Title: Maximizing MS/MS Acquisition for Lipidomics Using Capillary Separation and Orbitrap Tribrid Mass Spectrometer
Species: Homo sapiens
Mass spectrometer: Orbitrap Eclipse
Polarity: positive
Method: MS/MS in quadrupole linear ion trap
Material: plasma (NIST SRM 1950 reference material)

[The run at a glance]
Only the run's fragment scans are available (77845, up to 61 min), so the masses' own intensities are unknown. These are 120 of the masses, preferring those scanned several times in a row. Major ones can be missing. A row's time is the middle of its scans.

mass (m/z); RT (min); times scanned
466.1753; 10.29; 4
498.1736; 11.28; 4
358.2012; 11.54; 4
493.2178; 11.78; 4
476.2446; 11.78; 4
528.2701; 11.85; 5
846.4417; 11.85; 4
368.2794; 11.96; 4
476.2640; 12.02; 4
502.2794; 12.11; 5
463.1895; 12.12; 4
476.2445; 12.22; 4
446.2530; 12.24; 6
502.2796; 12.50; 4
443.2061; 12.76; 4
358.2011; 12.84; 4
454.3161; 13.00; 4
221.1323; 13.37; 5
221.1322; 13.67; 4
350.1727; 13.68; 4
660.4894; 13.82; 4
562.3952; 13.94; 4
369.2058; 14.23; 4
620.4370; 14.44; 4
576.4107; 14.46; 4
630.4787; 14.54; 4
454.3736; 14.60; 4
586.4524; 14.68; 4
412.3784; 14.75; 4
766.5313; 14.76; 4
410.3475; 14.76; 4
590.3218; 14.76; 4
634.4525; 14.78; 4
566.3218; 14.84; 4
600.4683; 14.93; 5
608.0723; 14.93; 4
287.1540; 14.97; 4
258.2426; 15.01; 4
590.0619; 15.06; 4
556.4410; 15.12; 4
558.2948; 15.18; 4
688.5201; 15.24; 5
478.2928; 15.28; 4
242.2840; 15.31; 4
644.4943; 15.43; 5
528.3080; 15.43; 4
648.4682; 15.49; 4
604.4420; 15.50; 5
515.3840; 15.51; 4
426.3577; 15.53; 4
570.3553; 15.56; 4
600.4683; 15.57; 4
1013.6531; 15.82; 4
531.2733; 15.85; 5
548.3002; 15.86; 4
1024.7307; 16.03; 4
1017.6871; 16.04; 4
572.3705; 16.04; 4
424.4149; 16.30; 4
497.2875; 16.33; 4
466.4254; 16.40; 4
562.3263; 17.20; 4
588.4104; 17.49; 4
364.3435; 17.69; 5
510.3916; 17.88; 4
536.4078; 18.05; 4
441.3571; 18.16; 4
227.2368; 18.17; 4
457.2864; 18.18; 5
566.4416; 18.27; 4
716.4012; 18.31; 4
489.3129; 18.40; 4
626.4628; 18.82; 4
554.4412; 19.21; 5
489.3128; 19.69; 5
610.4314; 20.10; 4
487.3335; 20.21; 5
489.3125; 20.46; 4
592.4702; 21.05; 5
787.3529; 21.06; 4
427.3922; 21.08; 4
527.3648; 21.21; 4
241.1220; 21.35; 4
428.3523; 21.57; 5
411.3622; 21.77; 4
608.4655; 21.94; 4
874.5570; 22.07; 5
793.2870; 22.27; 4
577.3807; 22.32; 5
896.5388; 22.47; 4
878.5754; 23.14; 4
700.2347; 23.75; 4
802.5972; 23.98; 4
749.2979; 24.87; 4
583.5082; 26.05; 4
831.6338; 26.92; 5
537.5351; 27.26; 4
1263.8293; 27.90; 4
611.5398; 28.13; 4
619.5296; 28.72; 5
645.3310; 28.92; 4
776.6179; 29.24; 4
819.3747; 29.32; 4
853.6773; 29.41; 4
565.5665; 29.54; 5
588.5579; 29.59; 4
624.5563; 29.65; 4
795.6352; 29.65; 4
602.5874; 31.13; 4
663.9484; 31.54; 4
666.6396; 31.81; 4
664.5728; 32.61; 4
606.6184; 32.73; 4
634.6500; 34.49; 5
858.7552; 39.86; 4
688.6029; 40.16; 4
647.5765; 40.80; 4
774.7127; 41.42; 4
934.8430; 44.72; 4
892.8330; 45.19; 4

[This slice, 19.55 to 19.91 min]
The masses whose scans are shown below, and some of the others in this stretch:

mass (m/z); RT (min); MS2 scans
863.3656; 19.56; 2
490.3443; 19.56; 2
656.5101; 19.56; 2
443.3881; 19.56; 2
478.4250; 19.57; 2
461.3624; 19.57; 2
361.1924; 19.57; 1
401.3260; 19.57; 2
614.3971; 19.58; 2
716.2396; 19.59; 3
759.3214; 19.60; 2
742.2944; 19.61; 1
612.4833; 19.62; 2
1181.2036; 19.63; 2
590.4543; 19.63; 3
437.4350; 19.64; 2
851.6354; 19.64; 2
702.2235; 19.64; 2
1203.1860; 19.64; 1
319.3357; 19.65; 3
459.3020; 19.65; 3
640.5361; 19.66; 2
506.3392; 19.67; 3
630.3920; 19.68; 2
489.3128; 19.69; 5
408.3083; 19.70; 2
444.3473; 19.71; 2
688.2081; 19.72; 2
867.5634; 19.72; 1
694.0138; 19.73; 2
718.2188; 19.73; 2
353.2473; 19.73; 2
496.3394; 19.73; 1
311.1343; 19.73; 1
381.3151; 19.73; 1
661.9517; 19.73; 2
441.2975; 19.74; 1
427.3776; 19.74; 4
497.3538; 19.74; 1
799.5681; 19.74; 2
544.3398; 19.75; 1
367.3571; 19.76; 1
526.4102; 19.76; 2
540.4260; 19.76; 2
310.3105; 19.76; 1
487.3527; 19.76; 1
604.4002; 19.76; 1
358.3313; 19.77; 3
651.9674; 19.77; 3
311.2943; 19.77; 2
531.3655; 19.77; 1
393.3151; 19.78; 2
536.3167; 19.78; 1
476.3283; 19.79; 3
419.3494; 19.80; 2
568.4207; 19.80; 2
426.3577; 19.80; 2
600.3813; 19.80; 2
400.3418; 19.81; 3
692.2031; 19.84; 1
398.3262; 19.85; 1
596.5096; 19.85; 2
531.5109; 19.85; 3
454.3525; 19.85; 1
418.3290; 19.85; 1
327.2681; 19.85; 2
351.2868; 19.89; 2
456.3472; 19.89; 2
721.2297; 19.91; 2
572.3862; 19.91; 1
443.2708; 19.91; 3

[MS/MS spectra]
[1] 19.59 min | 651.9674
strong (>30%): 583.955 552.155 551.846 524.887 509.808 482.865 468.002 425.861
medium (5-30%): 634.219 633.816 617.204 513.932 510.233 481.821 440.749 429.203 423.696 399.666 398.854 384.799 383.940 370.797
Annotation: Reads as inorganic or metal-containing ion.

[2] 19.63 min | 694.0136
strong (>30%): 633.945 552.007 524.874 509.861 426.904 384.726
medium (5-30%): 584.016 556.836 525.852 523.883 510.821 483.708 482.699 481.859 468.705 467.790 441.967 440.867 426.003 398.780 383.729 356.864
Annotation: Reads as inorganic or metal-containing ion.

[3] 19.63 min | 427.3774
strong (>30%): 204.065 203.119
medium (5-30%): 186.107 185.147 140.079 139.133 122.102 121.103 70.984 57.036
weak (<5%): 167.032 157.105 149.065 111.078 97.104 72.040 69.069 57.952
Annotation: Tentative composition C26H51O4+. This scan alone may not settle the call. Much of the strong signal is not assigned to this ion.

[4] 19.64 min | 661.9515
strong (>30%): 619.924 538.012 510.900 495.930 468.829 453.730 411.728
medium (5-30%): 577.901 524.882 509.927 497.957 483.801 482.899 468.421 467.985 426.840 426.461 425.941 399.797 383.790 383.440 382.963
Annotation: Reads as inorganic or metal-containing ion.

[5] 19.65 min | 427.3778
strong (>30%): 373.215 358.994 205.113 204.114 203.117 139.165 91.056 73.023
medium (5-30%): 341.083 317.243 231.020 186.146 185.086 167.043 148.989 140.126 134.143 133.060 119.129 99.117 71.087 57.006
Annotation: Ion formula C26H51O4+; adduct and structure open. This scan alone may not settle the call. Much of the strong signal is not assigned to this ion.

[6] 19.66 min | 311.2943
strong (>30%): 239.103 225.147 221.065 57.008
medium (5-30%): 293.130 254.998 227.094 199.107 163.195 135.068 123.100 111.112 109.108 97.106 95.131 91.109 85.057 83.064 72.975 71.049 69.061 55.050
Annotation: Tentative composition C20H39O2+.

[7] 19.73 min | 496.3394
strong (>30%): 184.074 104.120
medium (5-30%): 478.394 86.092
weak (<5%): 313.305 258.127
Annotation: Tentative composition C24H51NO7P+.

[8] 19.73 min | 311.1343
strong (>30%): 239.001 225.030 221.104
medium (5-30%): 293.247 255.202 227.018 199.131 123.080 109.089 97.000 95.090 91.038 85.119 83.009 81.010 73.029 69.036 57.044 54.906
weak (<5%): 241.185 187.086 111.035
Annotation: Reads as siloxane background ion. This scan alone may not settle the call.

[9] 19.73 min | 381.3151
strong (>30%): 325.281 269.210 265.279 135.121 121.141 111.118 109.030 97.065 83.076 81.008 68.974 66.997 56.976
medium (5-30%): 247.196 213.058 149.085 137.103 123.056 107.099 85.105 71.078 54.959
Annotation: No confident match or formula.

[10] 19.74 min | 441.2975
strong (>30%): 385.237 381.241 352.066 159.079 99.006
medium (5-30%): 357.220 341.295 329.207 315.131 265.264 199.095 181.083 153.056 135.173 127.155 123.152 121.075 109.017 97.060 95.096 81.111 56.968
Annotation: Precursor loses C6H8O6 to 265.264.

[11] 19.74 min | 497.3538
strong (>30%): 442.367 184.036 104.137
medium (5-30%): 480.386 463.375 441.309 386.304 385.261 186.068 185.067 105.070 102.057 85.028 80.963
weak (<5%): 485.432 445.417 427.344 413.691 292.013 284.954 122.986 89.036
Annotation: Not annotated.

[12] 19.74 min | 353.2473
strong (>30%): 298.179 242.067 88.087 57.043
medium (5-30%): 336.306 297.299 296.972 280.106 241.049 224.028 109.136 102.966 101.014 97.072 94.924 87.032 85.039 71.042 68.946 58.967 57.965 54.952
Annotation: No annotation.

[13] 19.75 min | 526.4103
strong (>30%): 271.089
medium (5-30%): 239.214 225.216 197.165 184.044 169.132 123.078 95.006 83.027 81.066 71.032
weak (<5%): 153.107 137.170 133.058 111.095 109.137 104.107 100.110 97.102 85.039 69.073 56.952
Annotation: Ion formula C30H56NO6+; adduct and structure open. This scan alone may not settle the call. Much of the strong signal is not assigned to this ion.

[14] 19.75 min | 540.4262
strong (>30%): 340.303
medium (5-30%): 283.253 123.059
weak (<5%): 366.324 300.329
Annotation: Tentative composition C31H58NO6+. This scan alone may not settle the call.

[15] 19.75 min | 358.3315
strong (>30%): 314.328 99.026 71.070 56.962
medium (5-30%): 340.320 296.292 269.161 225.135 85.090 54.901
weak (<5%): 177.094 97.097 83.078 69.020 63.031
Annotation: Tentative composition C21H44NO3+. Much of the strong signal is not assigned to this ion.

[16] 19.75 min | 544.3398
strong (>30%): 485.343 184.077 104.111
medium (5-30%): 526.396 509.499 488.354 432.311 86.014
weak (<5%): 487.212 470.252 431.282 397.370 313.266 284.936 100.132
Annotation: Ion C28H51NO7P+, likely [M+H]+ of C28H50NO7P; structure open.

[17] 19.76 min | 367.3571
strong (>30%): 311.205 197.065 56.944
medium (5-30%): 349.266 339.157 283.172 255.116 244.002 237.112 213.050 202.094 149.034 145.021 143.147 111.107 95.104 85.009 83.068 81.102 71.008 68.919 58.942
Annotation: Tentative composition C24H47O2+.

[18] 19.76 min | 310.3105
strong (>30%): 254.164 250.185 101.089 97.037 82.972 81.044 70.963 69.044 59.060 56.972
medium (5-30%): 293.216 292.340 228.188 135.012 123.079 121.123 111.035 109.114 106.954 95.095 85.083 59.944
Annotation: Tentative composition C20H40NO+. Much of the strong signal is not assigned to this ion.

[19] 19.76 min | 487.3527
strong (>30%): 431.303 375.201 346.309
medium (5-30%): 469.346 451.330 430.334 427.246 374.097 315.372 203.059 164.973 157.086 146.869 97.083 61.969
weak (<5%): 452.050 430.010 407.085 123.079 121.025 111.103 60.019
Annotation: Tentative composition C29H47N2O4+.

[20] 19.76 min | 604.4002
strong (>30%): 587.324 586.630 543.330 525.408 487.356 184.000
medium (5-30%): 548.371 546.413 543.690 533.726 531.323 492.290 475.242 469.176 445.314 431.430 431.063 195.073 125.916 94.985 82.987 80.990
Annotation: Tentative composition C38H54NO5+.

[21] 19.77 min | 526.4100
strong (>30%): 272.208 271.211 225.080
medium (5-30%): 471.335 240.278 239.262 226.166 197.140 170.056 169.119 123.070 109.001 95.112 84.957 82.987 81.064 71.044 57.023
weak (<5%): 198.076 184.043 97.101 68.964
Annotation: Ion formula C30H56NO6+; adduct and structure open. This scan alone may not settle the call. Much of the strong signal is not assigned to this ion.

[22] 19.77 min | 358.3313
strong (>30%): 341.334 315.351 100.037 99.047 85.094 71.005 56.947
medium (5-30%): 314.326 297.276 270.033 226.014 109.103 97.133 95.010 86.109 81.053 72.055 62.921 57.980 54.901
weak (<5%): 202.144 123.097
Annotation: Ion formula C21H44NO3+; adduct and structure open. This scan alone may not settle the call. Much of the strong signal is not assigned to this ion.

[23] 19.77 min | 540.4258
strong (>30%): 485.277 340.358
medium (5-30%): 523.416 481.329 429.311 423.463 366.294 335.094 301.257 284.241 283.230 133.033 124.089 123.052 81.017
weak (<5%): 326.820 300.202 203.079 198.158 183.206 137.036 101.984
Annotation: Tentative composition C31H58NO6+.

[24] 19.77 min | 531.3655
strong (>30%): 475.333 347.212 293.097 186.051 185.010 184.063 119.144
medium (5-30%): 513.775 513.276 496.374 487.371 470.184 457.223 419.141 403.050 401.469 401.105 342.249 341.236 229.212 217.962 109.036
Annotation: Tentative composition C30H52NaO6+. Another ion of the same compound would help confirm this.

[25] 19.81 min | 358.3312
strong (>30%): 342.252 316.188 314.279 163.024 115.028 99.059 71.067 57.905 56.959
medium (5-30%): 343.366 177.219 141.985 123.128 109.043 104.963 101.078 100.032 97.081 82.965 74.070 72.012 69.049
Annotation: Tentative composition C21H44NO3+. This scan alone may not settle the call. Much of the strong signal is not assigned to this ion.

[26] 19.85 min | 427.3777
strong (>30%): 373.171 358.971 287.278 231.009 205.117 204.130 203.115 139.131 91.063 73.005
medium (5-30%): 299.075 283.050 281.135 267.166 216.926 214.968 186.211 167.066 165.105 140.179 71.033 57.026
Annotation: Ion formula C26H51O4+; adduct and structure open. This scan alone may not settle the call. Much of the strong signal is not assigned to this ion.

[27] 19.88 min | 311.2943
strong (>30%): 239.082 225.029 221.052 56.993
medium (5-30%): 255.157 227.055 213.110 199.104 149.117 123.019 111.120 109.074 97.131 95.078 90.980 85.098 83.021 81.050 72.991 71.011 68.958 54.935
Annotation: Tentative composition C20H39O2+.

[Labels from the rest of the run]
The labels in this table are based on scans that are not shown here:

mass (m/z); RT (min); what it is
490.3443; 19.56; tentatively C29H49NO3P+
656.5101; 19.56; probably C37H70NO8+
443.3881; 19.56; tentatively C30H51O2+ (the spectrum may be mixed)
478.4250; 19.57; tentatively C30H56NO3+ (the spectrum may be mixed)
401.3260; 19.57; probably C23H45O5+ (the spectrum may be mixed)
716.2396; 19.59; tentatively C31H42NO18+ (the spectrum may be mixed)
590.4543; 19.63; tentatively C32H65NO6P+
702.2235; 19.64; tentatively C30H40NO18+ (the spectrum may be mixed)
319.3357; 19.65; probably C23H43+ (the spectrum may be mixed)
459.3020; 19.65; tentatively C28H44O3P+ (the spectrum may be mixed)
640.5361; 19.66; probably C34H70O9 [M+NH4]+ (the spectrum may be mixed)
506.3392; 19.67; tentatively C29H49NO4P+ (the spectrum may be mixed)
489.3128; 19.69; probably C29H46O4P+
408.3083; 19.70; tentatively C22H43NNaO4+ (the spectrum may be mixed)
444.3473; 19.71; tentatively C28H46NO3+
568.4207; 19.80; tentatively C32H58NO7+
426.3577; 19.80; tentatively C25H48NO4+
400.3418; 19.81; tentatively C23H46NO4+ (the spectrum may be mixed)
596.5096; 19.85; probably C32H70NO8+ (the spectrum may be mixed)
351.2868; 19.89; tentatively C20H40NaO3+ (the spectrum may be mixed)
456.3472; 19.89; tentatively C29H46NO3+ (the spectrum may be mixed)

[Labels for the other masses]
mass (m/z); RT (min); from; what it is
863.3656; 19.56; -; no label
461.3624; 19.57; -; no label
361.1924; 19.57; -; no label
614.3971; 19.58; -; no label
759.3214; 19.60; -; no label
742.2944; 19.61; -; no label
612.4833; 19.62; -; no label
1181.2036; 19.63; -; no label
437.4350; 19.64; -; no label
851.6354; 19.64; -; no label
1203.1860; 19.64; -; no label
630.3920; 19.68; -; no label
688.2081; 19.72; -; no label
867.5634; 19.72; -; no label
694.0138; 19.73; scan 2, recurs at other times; probably an inorganic or metal-containing ion (perhaps background, or a peak's tail)
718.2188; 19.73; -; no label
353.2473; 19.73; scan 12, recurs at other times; no label (perhaps background, or a peak's tail)
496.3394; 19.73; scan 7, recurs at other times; tentatively C24H51NO7P+ (perhaps background, or a peak's tail)
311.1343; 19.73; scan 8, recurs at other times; probably a siloxane background ion (perhaps background, or a peak's tail)
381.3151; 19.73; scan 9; no label
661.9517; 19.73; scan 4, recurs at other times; probably an inorganic or metal-containing ion (perhaps background, or a peak's tail)
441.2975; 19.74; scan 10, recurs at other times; no label (perhaps background, or a peak's tail)
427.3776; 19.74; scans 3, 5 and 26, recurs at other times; tentatively C26H51O4+ (the spectrum may be mixed) (perhaps background, or a peak's tail)
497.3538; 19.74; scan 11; no label
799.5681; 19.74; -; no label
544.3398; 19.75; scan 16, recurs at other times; probably C28H50NO7P [M+H]+ (perhaps background, or a peak's tail)
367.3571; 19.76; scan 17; tentatively C24H47O2+
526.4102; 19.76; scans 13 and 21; probably C30H56NO6+ (the spectrum may be mixed)
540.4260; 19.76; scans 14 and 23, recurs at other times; tentatively C31H58NO6+ (perhaps background, or a peak's tail)
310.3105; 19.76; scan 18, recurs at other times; tentatively C20H40NO+ (the spectrum may be mixed) (perhaps background, or a peak's tail)
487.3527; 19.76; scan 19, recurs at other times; tentatively C29H47N2O4+ (perhaps background, or a peak's tail)
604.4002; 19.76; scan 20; tentatively C38H54NO5+
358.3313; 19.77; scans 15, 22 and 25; tentatively C21H44NO3+ (the spectrum may be mixed)
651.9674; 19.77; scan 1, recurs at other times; probably an inorganic or metal-containing ion (perhaps background, or a peak's tail)
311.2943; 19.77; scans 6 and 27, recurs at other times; tentatively C20H39O2+ (perhaps background, or a peak's tail)
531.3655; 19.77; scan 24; tentatively C30H52NaO6+
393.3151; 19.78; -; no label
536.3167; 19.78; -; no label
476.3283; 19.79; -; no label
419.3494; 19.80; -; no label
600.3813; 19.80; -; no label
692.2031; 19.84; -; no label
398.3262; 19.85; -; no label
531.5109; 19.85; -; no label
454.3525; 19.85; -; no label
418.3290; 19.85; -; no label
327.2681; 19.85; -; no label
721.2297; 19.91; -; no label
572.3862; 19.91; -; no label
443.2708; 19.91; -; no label